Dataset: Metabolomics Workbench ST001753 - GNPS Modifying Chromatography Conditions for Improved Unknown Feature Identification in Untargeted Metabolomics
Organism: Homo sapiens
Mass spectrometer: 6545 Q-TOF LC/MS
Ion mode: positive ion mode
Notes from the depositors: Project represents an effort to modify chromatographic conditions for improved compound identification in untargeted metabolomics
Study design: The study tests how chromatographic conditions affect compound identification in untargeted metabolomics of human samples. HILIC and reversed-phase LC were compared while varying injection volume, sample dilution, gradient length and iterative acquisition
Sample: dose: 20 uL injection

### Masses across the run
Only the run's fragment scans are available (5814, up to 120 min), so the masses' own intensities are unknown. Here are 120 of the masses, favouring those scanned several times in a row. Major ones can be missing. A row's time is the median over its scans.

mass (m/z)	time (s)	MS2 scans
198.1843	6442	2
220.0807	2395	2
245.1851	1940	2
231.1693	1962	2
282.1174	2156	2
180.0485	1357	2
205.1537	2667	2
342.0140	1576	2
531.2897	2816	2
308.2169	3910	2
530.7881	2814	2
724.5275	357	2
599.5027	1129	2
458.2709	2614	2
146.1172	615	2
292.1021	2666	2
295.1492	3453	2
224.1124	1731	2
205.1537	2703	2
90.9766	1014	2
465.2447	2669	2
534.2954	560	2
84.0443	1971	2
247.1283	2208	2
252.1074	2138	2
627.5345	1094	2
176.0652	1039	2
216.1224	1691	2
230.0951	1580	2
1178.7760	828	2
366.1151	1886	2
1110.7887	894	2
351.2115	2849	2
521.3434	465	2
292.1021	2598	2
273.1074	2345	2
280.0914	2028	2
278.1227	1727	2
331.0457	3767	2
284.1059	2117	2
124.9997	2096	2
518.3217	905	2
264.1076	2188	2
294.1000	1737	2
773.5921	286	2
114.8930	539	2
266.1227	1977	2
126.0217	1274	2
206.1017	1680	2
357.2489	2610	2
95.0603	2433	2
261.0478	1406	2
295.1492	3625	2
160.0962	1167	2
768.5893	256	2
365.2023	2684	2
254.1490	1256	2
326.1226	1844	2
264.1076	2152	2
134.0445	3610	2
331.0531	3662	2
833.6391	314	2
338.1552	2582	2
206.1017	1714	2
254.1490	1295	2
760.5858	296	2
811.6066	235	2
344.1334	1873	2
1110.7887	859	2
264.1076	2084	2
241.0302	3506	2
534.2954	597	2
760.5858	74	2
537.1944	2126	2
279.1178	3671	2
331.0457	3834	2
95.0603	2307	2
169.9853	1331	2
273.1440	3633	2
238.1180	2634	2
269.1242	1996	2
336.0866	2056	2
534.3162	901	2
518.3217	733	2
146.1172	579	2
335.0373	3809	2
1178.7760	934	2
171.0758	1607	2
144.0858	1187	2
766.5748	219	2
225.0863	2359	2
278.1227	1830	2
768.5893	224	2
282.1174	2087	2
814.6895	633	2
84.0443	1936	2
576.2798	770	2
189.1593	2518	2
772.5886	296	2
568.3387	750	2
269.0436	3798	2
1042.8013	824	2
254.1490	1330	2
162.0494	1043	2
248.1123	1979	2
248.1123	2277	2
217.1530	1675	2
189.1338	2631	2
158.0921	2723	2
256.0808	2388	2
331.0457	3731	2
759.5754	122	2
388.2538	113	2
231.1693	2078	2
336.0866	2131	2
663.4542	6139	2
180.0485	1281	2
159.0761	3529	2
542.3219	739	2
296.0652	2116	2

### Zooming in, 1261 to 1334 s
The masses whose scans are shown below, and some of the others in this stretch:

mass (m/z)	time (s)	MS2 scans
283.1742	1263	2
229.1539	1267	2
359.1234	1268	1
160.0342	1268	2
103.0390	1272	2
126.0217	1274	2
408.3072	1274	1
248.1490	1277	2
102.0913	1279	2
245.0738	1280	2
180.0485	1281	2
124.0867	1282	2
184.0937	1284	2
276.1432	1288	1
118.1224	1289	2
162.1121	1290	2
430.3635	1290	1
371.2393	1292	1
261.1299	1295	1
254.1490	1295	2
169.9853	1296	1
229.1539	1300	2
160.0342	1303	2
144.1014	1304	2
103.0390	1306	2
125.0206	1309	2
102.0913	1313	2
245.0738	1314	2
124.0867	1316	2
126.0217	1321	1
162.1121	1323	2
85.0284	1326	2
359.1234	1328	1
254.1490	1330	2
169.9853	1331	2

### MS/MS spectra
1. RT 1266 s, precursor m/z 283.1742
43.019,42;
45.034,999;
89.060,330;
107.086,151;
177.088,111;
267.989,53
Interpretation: [M+H]+ of C12H26O7; best candidate, uncertain: Hexaethylene glycol, OCCOCCOCCOCCOCCOCCO. Estimated probability 0.68. Class: Organooxygen compounds.
Candidates for C12H26O7 [M+H]+, with the chance of each: 68% Hexaethylene glycol, OCCOCCOCCOCCOCCOCCO; 32% something else
Peak assignments: 43.019 C2H3O+; 45.034 C2H5O+; 89.060 C4H9O2+; 107.086 C8H11+

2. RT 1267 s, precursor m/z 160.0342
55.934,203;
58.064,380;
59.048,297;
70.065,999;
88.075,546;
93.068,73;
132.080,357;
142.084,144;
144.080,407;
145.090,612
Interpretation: No formula scored well. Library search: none.

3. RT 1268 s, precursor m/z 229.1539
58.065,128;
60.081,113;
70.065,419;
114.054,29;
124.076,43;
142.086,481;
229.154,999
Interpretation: Likely Tmap, CC(C(=O)N1CCCC1C(=O)[O-])[N+](C)(C)C (C11H21N2O3, [M]+). Estimated probability 0.70. Class: Carboxylic acids and derivatives.
Candidates for C11H20N2O3 [M]+, with the chance of each: 70% Tmap, CC(C(=O)N1CCCC1C(=O)[O-])[N+](C)(C)C; 30% something else
Peak assignments: 58.065 C3H8N+; 60.081 C3H10N+ protonated trimethylamine; 70.065 C4H8N+ pyrrolinium (proline/pyrrolidine immonium); 124.076 C7H10NO+; 142.086 C7H12NO2+ (C4H9NO lost); 229.154 precursor

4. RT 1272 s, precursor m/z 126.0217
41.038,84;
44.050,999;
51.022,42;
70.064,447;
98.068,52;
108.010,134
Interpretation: [M+H]+ of C2H7NO3S; best candidate, uncertain: Taurine, NCCS(=O)(=O)O. Estimated probability 0.61.
Candidates for C2H7NO3S [M+H]+, with the chance of each: 61% Taurine, NCCS(=O)(=O)O; 39% something else
Peak assignments: 44.050 C2H6N+ (H2O3S lost)

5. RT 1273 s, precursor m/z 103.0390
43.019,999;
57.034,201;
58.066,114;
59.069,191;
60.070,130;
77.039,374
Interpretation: [M+H]+ of C4H6O3; best candidate, uncertain: Acetoacetic acid, CC(=O)CC(=O)O. Estimated probability 0.62.
Candidates for C4H6O3 [M+H]+, with the chance of each: 62% Acetoacetic acid, CC(=O)CC(=O)O; 38% something else
Peak assignments: 43.019 C2H3O+ (C2H4O2 lost); 57.034 C3H5O+ (CH2O2 lost)

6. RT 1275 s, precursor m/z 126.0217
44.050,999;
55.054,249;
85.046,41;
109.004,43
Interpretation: Likely Taurine, NCCS(=O)(=O)O (C2H7NO3S, [M+H]+). Estimated probability 0.70.
Candidates for C2H7NO3S [M+H]+, with the chance of each: 70% Taurine, NCCS(=O)(=O)O; 6% 1-hydroxyethanesulfonamide, CC(O)S(N)(=O)=O; 3% NCC=S(=O)(O)O; 21% something else
Peak assignments: 44.050 C2H6N+ (H2O3S lost)

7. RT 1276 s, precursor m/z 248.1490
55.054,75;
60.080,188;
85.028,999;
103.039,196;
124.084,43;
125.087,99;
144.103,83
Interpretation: C11H21NO5, seen as [M+H]+: CAR 4:0;O. Class: acylcarnitine.
Peak assignments: 60.080 C3H10N+; 85.028 C4H5O2+; 103.039 C4H7O3+

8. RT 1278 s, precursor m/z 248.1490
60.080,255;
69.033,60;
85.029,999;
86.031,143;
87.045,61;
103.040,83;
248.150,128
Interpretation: CAR 4:0;O, C11H21NO5, [M+H]+; acylcarnitine by its class-specific fragments. Only the carbons, unsaturation and extra oxygens of the chain are known.
Peak assignments: 60.080 C3H10N+; 69.033 C4H5O+; 85.029 C4H5O2+; 87.045 C4H7O2+; 248.150 precursor

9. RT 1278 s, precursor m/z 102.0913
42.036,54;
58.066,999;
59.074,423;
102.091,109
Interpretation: Likely Glycine betaine aldehyde, C[N+](C)(C)CC=O or a close isomer (C5H12NO, [M]+). Estimated probability 0.84.
Candidates for C5H12NO [M]+, with the chance of each: 47% Glycine betaine aldehyde, C[N+](C)(C)CC=O; 53% something else
Peak assignments: 58.066 C3H8N+ (C2H4O lost); 102.091 precursor

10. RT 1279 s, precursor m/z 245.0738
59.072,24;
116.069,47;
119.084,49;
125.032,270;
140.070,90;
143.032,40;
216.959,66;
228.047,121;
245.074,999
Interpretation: Ion formula probably C7H14N2NaO6+. Estimated probability 0.81.
Candidates for C7H14N2O6 [M+Na]+, with the chance of each: 42% Antibiotic SF 1933, NC(=O)NC(C=O)C(O)C(O)C(O)CO; 58% something else
Peak assignments: 125.032 C3H6N2NaO2+; 143.032 C4H8NaO4+; 228.047 C7H11NNaO6+ (NH3 lost); 245.074 precursor

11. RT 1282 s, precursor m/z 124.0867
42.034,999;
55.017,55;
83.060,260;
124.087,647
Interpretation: The ion is C6H10N3+. Estimated probability 0.98.
Peak assignments: 42.034 C2H4N+ (C4H6N2 lost); 83.060 C4H7N2+ (C2H3N lost); 124.087 precursor

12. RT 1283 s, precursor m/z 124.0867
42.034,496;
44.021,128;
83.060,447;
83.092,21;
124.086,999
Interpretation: The ion is C6H10N3+. Estimated probability 0.98.
Peak assignments: 42.034 C2H4N+ (C4H6N2 lost); 83.060 C4H7N2+ (C2H3N lost); 124.086 precursor

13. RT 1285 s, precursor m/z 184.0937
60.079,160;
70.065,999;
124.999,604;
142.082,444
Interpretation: The ion is C7H15NNaO3+. This ion alone may not settle the call.

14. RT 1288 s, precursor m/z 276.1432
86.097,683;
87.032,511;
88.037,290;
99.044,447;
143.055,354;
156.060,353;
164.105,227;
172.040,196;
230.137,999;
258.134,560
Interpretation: Ion formula probably C12H22NO6+. Estimated probability 0.85. Class: Carboxylic acids and derivatives.
Peak assignments: 86.097 C5H12N+; 99.044 C5H7O2+; 230.137 C11H20NO4+ (CH2O2 lost); 258.134 C12H20NO5+ (H2O lost)

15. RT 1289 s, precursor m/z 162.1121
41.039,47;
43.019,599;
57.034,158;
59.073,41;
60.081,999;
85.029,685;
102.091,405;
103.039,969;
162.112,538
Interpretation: The ion is C7H16NO3+. Estimated probability 1.00. Class: Organonitrogen compounds.
Peak assignments: 41.039 C3H5+; 43.019 C2H3O+; 57.034 C3H5O+; 60.081 C3H10N+; 85.029 C4H5O2+; 102.091 C5H12NO+ (C2H4O2 lost); 103.039 C4H7O3+ (C3H9N lost); 162.112 precursor

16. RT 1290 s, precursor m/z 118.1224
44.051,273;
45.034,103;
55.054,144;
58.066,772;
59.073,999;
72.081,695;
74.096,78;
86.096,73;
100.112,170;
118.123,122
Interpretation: Likely N,N-Diethylethanolamine, CCN(CC)CCO (C6H15NO, [M+H]+). Estimated probability 0.80. Class: Organonitrogen compounds.
Candidates for C6H15NO [M+H]+, with the chance of each: 80% N,N-Diethylethanolamine, CCN(CC)CCO; 20% something else
Peak assignments: 45.034 C2H5O+ (C4H11N lost); 55.054 C4H7+; 58.066 C3H8N+ (C3H8O lost); 72.081 C4H10N+ (C2H6O lost); 74.096 C4H12N+ (C2H4O lost); 86.096 C5H12N+ (CH4O lost); 100.112 C6H14N+ (H2O lost); 118.123 precursor

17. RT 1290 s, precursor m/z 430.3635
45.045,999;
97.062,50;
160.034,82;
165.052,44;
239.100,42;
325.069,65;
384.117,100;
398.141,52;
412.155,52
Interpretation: Ranked ion formulas (unconfirmed): C23H48N3O4+, score 0.22. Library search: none.

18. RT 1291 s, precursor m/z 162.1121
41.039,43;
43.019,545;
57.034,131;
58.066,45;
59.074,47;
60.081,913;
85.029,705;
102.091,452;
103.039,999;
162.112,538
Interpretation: The ion is C7H16NO3+. Estimated probability 1.00. Class: Organonitrogen compounds.
Peak assignments: 41.039 C3H5+; 43.019 C2H3O+; 57.034 C3H5O+; 58.066 C3H8N+; 60.081 C3H10N+; 85.029 C4H5O2+; 102.091 C5H12NO+ (C2H4O2 lost); 103.039 C4H7O3+ (C3H9N lost); 162.112 precursor

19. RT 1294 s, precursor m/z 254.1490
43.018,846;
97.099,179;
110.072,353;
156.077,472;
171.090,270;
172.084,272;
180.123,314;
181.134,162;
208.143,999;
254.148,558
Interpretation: Losses from the precursor: CH2O2 to 208.143. Fragments with one fitting formula: 43.018 C2H3O+. No formula scored well. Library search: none.

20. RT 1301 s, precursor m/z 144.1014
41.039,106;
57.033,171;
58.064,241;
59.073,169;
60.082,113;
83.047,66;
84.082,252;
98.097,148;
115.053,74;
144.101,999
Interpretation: The ion is C7H14NO2+. Estimated probability 0.99.
Peak assignments: 41.039 C3H5+; 57.033 C3H5O+ (C4H9NO lost); 58.064 C3H8N+ (C4H6O2 lost); 60.082 C3H10N+ (C4H4O2 lost); 84.082 C5H10N+ (C2H4O2 lost); 98.097 C6H12N+ (CH2O2 lost); 144.101 precursor

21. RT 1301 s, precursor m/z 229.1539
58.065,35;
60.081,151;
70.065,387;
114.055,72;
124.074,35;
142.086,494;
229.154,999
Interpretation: Likely Tmap, CC(C(=O)N1CCCC1C(=O)[O-])[N+](C)(C)C (C11H21N2O3, [M]+). Estimated probability 0.71. Class: Carboxylic acids and derivatives.
Candidates for C11H20N2O3 [M]+, with the chance of each: 71% Tmap, CC(C(=O)N1CCCC1C(=O)[O-])[N+](C)(C)C; 29% something else
Peak assignments: 58.065 C3H8N+; 60.081 C3H10N+ protonated trimethylamine; 70.065 C4H8N+ pyrrolinium (proline/pyrrolidine immonium); 114.055 C5H8NO2+; 142.086 C7H12NO2+ (C4H9NO lost); 229.154 precursor

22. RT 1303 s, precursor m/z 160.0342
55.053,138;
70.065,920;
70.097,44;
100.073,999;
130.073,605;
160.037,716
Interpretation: No formula scored well. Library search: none.

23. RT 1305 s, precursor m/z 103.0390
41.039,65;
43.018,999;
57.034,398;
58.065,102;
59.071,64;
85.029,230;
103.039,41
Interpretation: The ion is C4H7O3+. Estimated probability 1.00.
Peak assignments: 41.039 C3H5+ (CH2O3 lost); 43.018 C2H3O+ (C2H4O2 lost); 57.034 C3H5O+ (CH2O2 lost); 85.029 C4H5O2+ (H2O lost); 103.039 precursor

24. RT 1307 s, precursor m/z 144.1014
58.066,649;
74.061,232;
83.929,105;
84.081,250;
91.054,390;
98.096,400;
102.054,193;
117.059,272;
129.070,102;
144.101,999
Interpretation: The ion is C7H14NO2+. Estimated probability 0.99. Class: Carboxylic acids and derivatives. May be an in-source fragment.
Peak assignments: 58.066 C3H8N+ (C4H6O2 lost); 74.061 C3H8NO+ (C4H6O lost); 84.081 C5H10N+ (C2H4O2 lost); 91.054 C7H7+ (2 H2O + NH3 lost); 98.096 C6H12N+ (CH2O2 lost); 102.054 C4H8NO2+ (C3H6 lost); 144.101 precursor

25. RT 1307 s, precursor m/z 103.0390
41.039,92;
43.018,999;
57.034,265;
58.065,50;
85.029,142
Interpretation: The ion is C4H7O3+. Estimated probability 1.00.
Peak assignments: 41.039 C3H5+ (CH2O3 lost); 43.018 C2H3O+ (C2H4O2 lost); 57.034 C3H5O+ (CH2O2 lost); 85.029 C4H5O2+ (H2O lost)

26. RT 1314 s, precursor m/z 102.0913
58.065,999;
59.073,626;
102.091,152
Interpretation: The ion is C5H12NO+. Estimated probability 0.97. Class: Organonitrogen compounds.
Peak assignments: 58.065 C3H8N+ (C2H4O lost); 102.091 precursor

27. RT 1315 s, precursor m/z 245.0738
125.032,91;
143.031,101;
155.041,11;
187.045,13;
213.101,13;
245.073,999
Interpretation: Likely formula C7H14N2O6 ([M+Na]+, ion C7H14N2NaO6+). Estimated probability 0.93.
Candidates for C7H14N2O6 [M+Na]+, with the chance of each: 13% Antibiotic SF 1933, NC(=O)NC(C=O)C(O)C(O)C(O)CO; 4% 2-(carbamoylamino)-2-deoxy-galactopyranose, NC(=O)NC1C(O)OC(CO)C(O)C1O; 83% something else
Peak assignments: 125.032 C3H6N2NaO2+; 245.073 precursor

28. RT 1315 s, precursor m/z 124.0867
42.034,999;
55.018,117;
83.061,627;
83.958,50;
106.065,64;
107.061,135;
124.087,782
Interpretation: The ion is C6H10N3+. Estimated probability 1.00.
Peak assignments: 42.034 C2H4N+ (C4H6N2 lost); 83.061 C4H7N2+ (C2H3N lost); 107.061 C6H7N2+ (NH3 lost); 124.087 precursor

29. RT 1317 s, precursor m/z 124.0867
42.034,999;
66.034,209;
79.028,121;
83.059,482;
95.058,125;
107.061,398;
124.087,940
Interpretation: The ion is C6H10N3+. Estimated probability 1.00.
Peak assignments: 42.034 C2H4N+ (C4H6N2 lost); 66.034 C4H4N+ (C2H6N2 lost); 107.061 C6H7N2+ (NH3 lost); 124.087 precursor

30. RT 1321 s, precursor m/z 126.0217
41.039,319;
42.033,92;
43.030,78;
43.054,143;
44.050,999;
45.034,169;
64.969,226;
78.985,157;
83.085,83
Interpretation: [M+H]+ of C2H7NO3S; a weak lead is Taurine, NCCS(=O)(=O)O or something close to it. Estimated probability 0.57.
Candidates for C2H7NO3S [M+H]+, with the chance of each: 47% Taurine, NCCS(=O)(=O)O; 53% something else
Peak assignments: 42.033 C2H4N+; 44.050 C2H6N+ (H2O3S lost); 45.034 C2H5O+ (H3NO2S lost); 64.969 HO2S+ (C2H7NO lost); 78.985 CH3O2S+ (CH5NO lost)

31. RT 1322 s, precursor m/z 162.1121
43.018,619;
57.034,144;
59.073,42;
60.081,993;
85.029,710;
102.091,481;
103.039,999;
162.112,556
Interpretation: The ion is C7H16NO3+. Estimated probability 1.00. Class: Organonitrogen compounds.
Peak assignments: 43.018 C2H3O+; 57.034 C3H5O+; 60.081 C3H10N+; 85.029 C4H5O2+; 102.091 C5H12NO+ (C2H4O2 lost); 103.039 C4H7O3+ (C3H9N lost); 162.112 precursor

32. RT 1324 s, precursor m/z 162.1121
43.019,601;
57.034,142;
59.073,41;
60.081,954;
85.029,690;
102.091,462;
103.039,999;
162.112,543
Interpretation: The ion is C7H16NO3+. Estimated probability 1.00. Class: Organonitrogen compounds.
Peak assignments: 43.019 C2H3O+; 57.034 C3H5O+; 60.081 C3H10N+; 85.029 C4H5O2+; 102.091 C5H12NO+ (C2H4O2 lost); 103.039 C4H7O3+ (C3H9N lost); 162.112 precursor

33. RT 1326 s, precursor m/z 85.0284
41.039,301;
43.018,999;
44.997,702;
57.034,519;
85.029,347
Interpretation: The ion is C4H5O2+. A better scan would help confirm this. Estimated probability 0.97.
Peak assignments: 41.039 C3H5+ (CO2 lost); 43.018 C2H3O+ (C2H2O lost); 44.997 CHO2+ (C3H4 lost); 57.034 C3H5O+ (CO lost); 85.029 precursor

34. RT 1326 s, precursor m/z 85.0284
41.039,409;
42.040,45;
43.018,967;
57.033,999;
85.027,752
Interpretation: The ion is C4H5O2+. May be an in-source fragment. Estimated probability 0.99.
Peak assignments: 41.039 C3H5+ (CO2 lost); 43.018 C2H3O+ (C2H2O lost); 57.033 C3H5O+ (CO lost)

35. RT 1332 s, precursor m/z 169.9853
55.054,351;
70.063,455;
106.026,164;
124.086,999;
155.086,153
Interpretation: No formula scored well. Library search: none.

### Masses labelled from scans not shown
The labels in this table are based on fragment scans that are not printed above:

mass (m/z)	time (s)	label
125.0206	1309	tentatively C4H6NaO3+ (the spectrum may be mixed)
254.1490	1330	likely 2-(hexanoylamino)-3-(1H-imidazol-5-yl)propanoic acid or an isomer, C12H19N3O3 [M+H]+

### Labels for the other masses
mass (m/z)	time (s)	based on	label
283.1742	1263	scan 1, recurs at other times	tentatively Hexaethylene glycol, C12H26O7 [M+H]+, usually a lab contaminant (perhaps background, or a peak's tail)
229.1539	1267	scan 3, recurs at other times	likely Tmap, C11H21N2O3 [M]+ (perhaps background, or a peak's tail)
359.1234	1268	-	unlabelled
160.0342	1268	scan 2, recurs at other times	unlabelled (perhaps background, or a peak's tail)
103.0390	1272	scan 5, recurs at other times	tentatively Acetoacetic acid, C4H6O3 [M+H]+ (perhaps background, or a peak's tail)
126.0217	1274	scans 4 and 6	likely Taurine, C2H7NO3S [M+H]+
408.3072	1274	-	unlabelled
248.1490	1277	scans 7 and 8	putatively CAR 4:0;O, C11H21NO5 [M+H]+
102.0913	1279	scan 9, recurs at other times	likely Glycine betaine aldehyde or an isomer, C5H12NO [M]+ (perhaps background, or a peak's tail)
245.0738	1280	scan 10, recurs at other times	tentatively C7H14N2NaO6+ (perhaps background, or a peak's tail)
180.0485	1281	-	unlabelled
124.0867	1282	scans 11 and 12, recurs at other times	C6H10N3+ (perhaps background, or a peak's tail)
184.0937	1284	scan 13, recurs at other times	probably C7H15NNaO3+ (perhaps background, or a peak's tail)
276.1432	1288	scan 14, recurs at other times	tentatively C12H22NO6+ (perhaps background, or a peak's tail)
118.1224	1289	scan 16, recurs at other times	likely N,N-Diethylethanolamine, C6H15NO [M+H]+, usually a lab contaminant (perhaps background, or a peak's tail)
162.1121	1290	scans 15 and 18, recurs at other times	C7H16NO3+ (perhaps background, or a peak's tail)
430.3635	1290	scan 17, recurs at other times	unlabelled (perhaps background, or a peak's tail)
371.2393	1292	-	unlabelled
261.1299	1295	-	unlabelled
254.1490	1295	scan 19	unlabelled
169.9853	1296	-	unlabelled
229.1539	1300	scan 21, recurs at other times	likely Tmap, C11H21N2O3 [M]+ (perhaps background, or a peak's tail)
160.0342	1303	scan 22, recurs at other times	unlabelled (perhaps background, or a peak's tail)
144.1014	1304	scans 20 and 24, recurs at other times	C7H14NO2+ (perhaps background, or a peak's tail)
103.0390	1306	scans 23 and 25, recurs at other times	C4H7O3+ (perhaps background, or a peak's tail)
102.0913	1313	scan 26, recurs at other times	C5H12NO+ (perhaps background, or a peak's tail)
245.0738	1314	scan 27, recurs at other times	probably C7H14N2O6 [M+Na]+ (perhaps background, or a peak's tail)
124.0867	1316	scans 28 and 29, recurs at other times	C6H10N3+ (perhaps background, or a peak's tail)
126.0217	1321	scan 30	tentatively Taurine or an isomer, C2H7NO3S [M+H]+
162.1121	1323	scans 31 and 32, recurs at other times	C7H16NO3+ (perhaps background, or a peak's tail)
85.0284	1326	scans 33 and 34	probably C4H5O2+
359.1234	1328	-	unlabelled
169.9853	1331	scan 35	unlabelled